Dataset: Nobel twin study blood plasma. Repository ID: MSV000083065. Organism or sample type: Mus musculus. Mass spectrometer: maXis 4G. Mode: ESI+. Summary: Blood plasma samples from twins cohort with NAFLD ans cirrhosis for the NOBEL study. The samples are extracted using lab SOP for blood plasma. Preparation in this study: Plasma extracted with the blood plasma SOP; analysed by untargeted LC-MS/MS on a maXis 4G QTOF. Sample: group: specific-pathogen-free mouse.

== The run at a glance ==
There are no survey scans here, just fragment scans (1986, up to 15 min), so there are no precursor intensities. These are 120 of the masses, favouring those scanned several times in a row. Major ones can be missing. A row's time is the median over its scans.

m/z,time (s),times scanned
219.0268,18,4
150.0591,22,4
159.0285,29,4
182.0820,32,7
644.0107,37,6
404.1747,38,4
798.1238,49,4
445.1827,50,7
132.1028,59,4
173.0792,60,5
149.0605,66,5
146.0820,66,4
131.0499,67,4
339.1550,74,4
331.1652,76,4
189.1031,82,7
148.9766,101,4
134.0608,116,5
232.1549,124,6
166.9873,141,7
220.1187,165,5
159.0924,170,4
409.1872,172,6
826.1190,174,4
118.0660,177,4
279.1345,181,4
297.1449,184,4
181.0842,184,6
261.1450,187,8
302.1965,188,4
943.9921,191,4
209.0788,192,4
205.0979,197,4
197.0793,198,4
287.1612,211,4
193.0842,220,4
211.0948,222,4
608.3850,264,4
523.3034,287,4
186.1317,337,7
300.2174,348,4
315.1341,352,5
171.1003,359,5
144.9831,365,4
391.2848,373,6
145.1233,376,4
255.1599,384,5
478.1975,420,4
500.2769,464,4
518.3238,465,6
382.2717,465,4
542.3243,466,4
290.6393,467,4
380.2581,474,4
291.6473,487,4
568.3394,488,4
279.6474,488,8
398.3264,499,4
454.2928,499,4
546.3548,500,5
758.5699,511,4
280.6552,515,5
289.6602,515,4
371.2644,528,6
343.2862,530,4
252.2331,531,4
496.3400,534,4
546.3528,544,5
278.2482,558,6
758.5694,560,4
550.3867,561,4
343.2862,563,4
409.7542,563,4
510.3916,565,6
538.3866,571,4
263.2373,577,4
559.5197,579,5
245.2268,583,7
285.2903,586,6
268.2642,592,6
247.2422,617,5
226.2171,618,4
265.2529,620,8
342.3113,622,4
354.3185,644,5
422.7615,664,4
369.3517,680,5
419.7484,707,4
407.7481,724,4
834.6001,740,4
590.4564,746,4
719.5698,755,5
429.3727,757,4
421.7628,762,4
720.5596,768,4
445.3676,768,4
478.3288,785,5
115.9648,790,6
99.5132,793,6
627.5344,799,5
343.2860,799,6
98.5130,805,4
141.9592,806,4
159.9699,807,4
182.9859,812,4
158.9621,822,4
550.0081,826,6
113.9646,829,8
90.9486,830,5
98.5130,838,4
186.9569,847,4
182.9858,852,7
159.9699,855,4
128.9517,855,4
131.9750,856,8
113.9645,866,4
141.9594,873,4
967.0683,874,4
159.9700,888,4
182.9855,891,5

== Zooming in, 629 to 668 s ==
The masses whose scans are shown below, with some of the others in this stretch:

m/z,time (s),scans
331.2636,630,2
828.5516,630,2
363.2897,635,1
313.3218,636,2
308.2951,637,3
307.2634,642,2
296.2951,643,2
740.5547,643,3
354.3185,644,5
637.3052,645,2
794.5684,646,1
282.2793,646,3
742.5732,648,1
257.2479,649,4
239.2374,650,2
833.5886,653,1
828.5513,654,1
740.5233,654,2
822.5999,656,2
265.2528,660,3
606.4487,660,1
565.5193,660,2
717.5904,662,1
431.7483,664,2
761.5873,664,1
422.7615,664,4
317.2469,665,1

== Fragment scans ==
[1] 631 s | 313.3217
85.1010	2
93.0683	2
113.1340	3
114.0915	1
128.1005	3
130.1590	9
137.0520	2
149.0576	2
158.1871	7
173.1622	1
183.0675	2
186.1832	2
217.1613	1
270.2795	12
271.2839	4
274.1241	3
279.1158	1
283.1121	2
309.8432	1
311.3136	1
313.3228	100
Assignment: Tentative composition C19H41N2O+.

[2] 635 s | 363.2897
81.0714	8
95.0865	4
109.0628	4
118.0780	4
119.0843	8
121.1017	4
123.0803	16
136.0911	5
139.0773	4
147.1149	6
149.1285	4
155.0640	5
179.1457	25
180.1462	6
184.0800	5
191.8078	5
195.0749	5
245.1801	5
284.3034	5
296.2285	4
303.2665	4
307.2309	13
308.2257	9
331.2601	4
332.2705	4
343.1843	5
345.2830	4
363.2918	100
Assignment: Tentative composition C23H39O3+.

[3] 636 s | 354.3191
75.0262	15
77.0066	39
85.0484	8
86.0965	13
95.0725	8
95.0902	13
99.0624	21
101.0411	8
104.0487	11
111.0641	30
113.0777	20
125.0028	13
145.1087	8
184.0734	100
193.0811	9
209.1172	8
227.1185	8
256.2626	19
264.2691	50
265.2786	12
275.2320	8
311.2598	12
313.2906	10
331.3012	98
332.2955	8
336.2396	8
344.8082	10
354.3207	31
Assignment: Small ions: 145.1087 C5H13N4O+, 86.0965 C5H12N+. Formula: undetermined. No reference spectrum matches.

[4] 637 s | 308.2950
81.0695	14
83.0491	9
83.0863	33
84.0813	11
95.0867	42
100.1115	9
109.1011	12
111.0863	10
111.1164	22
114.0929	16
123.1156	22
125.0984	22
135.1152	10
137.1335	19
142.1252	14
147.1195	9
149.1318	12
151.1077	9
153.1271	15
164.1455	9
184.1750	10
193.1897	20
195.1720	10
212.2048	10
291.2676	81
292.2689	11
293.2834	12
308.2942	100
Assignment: Small ions: 137.1335 C10H17+, 109.1011 C8H13+, 95.0867 C7H11+, 84.0813 C5H10N+, 83.0863 C6H11+, 81.0695 C6H9+. Formula: undetermined. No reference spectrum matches.

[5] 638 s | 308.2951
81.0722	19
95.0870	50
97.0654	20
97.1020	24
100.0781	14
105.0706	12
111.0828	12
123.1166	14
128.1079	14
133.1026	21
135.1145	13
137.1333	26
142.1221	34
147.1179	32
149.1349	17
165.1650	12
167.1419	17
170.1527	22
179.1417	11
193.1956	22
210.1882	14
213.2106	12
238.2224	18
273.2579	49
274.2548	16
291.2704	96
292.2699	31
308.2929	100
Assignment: Losses from the precursor: NH3 to 291.2704. Small ions: 165.1650 C12H21+, 137.1333 C10H17+, 128.1079 C7H14NO+, 105.0706 C8H9+, 97.1020 C7H13+, 97.0654 C6H9O+. Formula: undetermined. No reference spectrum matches.

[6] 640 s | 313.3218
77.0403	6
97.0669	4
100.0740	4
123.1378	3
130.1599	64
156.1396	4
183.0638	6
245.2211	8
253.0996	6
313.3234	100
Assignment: Likely formula C19H40N2O ([M+H]+, ion C19H41N2O+). (p = 0.72).
Ranked candidates for C19H40N2O [M+H]+: 0.27 1,1-dibutyl-3-decylurea, CCCCCCCCCCNC(=O)N(CCCC)CCCC; 0.73 none of these
Annotated peaks: m/z 313.3234 precursor; m/z 156.1396 C9H18NO+; m/z 130.1599 C8H20N+

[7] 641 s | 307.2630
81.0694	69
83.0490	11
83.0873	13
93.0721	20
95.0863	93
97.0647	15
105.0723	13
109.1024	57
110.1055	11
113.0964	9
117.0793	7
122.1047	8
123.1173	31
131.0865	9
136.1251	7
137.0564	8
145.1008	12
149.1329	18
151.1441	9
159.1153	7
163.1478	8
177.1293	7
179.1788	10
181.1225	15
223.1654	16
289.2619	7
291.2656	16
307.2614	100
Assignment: Small ions: 149.1329 C11H17+, 123.1173 C9H15+, 109.1024 C8H13+, 95.0863 C7H11+. Formula: undetermined. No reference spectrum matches.

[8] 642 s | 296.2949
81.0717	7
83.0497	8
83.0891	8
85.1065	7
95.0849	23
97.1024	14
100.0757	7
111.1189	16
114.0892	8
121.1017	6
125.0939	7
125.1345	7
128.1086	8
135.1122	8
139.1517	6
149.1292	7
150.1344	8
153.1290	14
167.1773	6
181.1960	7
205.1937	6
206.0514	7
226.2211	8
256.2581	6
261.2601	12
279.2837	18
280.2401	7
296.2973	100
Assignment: Composition C19H38NO+; not identified further.

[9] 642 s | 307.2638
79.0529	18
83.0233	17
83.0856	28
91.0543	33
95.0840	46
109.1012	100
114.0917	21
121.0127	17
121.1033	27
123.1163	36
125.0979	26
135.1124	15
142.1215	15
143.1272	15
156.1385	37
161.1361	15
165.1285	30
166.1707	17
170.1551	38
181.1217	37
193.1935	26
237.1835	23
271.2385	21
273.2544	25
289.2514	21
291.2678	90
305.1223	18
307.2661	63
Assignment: Composition C20H35O2+; not identified further.

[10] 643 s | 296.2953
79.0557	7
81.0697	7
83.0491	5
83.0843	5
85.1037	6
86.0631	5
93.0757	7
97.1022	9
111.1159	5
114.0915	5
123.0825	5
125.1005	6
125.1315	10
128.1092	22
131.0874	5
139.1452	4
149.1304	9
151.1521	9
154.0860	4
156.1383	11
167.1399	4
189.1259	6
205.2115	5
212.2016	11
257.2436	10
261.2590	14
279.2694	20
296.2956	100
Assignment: Composition C19H38NO+; not identified further.

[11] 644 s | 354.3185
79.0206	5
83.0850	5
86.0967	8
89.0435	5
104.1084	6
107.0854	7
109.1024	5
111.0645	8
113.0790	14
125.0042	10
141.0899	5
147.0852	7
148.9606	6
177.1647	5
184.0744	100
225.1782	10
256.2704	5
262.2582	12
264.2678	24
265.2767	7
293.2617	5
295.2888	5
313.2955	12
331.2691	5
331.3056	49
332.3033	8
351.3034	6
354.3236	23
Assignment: Small ions: 109.1024 C8H13+, 107.0854 C8H11+, 86.0967 C5H12N+. Formula: undetermined. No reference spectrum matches.

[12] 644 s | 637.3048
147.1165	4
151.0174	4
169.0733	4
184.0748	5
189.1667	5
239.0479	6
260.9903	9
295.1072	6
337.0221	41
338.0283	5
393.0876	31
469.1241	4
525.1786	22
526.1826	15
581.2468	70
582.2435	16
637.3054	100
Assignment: Tentative composition C33H51O8P2+.

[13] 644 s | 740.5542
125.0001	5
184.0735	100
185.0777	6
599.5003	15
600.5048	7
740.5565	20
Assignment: Likely the lipid PC O-34:4 (C42H78NO7P, [M+H]+). (p = 0.83).
Annotated peaks: m/z 740.5565 precursor; m/z 184.0735 C5H15NO4P+; m/z 125.0001 C2H6O4P+

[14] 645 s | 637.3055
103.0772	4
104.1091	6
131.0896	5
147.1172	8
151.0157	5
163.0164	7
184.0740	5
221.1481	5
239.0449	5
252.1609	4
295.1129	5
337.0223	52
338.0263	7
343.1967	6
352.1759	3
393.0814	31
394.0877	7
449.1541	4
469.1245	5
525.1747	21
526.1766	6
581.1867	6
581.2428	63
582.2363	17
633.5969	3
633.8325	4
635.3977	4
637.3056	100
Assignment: Small ions: 147.1172 C11H15+. Formula: undetermined. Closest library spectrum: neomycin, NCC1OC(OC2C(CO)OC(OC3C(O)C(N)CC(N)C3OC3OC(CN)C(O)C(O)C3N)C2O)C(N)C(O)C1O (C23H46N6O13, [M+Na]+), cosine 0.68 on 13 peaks; too weak to name it.

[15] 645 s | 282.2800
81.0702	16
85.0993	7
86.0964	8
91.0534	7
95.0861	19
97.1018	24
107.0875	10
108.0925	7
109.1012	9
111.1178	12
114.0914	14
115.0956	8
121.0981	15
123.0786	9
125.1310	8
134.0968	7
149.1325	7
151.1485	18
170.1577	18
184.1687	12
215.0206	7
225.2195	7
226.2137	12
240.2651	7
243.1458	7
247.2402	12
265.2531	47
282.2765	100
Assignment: Ranked ion formulas (unconfirmed): C18H36NO+, score 0.80. Top candidate: [M+H]+ of C18H35NO. Under C18H36NO+: assigned ions: 265.2531 C18H33O+, 151.1485 C11H19+, 149.1325 C11H17+, 114.0914 C6H12NO+, 111.1178 C8H15+, 109.1012 C8H13+, 97.1018 C7H13+, 95.0861 C7H11+, 86.0964 C5H12N+, 81.0702 C6H9+. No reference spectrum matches.

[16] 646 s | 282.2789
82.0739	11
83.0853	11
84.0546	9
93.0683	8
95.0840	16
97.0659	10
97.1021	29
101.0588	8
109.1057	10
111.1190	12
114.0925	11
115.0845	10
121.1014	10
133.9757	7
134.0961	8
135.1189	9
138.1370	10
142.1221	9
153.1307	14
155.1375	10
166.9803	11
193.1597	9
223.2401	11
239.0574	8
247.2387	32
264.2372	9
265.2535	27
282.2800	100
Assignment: Composition C18H36NO+; not identified further.

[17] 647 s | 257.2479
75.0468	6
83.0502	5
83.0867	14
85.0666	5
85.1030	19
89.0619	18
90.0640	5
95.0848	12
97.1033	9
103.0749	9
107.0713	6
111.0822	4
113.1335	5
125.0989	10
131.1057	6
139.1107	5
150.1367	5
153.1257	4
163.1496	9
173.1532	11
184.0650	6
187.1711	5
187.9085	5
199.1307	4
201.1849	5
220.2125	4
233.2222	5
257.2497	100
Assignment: Composition C16H33O2+; not identified further.

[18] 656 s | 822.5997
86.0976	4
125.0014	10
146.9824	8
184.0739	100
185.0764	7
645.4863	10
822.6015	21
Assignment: Likely formula C47H84NO8P ([M+H]+, ion C47H85NO8P+). (p = 0.96). Likely class: Glycerophospholipids.
Annotated peaks: m/z 822.6015 precursor; m/z 645.4863 C36H70O7P+; m/z 184.0739 C5H15NO4P+; m/z 125.0014 C2H6O4P+; m/z 86.0976 C5H12N+

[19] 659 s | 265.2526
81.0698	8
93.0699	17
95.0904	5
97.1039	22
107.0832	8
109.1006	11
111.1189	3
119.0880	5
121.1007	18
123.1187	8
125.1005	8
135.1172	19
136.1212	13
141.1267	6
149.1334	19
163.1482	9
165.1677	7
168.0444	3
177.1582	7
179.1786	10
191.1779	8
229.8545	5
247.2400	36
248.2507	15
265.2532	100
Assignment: Composition C18H33O+; not identified further. A better scan would help confirm this.

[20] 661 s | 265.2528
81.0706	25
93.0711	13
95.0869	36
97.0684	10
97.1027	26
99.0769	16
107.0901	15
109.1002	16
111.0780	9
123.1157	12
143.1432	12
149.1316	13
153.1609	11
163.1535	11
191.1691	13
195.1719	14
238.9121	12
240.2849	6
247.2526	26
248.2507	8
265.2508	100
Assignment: Small ions: 95.0869 C7H11+, 93.0711 C7H9+, 81.0706 C6H9+. Formula: undetermined. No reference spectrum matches.

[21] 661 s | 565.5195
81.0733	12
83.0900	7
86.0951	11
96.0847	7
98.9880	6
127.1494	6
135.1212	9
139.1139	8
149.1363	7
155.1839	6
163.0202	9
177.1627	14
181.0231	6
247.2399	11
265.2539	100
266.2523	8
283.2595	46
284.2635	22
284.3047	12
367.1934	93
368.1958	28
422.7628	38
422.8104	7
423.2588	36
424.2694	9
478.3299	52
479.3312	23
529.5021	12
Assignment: Losses from the precursor: 2 H2O to 529.5021. Small ions: 127.1494 C9H19+. Formula: undetermined. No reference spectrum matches.

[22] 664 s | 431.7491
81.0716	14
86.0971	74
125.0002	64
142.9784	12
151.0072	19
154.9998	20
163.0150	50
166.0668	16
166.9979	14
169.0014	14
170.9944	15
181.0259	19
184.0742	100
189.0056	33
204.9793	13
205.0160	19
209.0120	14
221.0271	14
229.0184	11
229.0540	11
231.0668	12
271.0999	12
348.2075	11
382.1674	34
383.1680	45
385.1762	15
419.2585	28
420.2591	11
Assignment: Small ions: 166.0668 C12H8N+, 86.0971 C5H12N+. Formula: undetermined. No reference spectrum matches.

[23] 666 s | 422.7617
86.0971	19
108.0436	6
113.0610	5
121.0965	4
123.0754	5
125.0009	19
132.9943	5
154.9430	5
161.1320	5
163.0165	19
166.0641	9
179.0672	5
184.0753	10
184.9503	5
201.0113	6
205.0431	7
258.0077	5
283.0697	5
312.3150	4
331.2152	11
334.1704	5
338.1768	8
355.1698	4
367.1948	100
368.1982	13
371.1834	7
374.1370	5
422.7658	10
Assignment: Small ions: 113.0610 C6H9O2+, 86.0971 C5H12N+. Formula: undetermined. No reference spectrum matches.

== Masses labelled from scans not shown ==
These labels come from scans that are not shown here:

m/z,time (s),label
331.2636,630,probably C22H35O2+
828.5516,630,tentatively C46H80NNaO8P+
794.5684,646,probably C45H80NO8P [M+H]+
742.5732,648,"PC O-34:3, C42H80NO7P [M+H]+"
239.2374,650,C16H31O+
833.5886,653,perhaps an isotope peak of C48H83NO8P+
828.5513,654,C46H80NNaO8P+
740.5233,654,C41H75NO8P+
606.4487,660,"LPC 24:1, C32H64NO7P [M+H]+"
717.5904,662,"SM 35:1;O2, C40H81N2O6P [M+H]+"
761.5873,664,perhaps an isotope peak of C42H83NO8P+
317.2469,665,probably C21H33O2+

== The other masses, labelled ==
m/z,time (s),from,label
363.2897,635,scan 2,tentatively C23H39O3+
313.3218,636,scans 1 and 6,probably C19H40N2O [M+H]+
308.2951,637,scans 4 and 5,no label
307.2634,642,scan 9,probably C20H35O2+
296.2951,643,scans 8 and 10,probably C19H38NO+
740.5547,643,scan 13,"likely PC O-34:4, C42H78NO7P [M+H]+"
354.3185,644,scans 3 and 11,no label
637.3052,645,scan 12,tentatively C33H51O8P2+
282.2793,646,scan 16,probably C18H36NO+
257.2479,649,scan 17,probably C16H33O2+
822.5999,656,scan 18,probably C47H84NO8P [M+H]+
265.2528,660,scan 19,probably C18H33O+
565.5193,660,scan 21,no label
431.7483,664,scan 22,no label
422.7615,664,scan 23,no label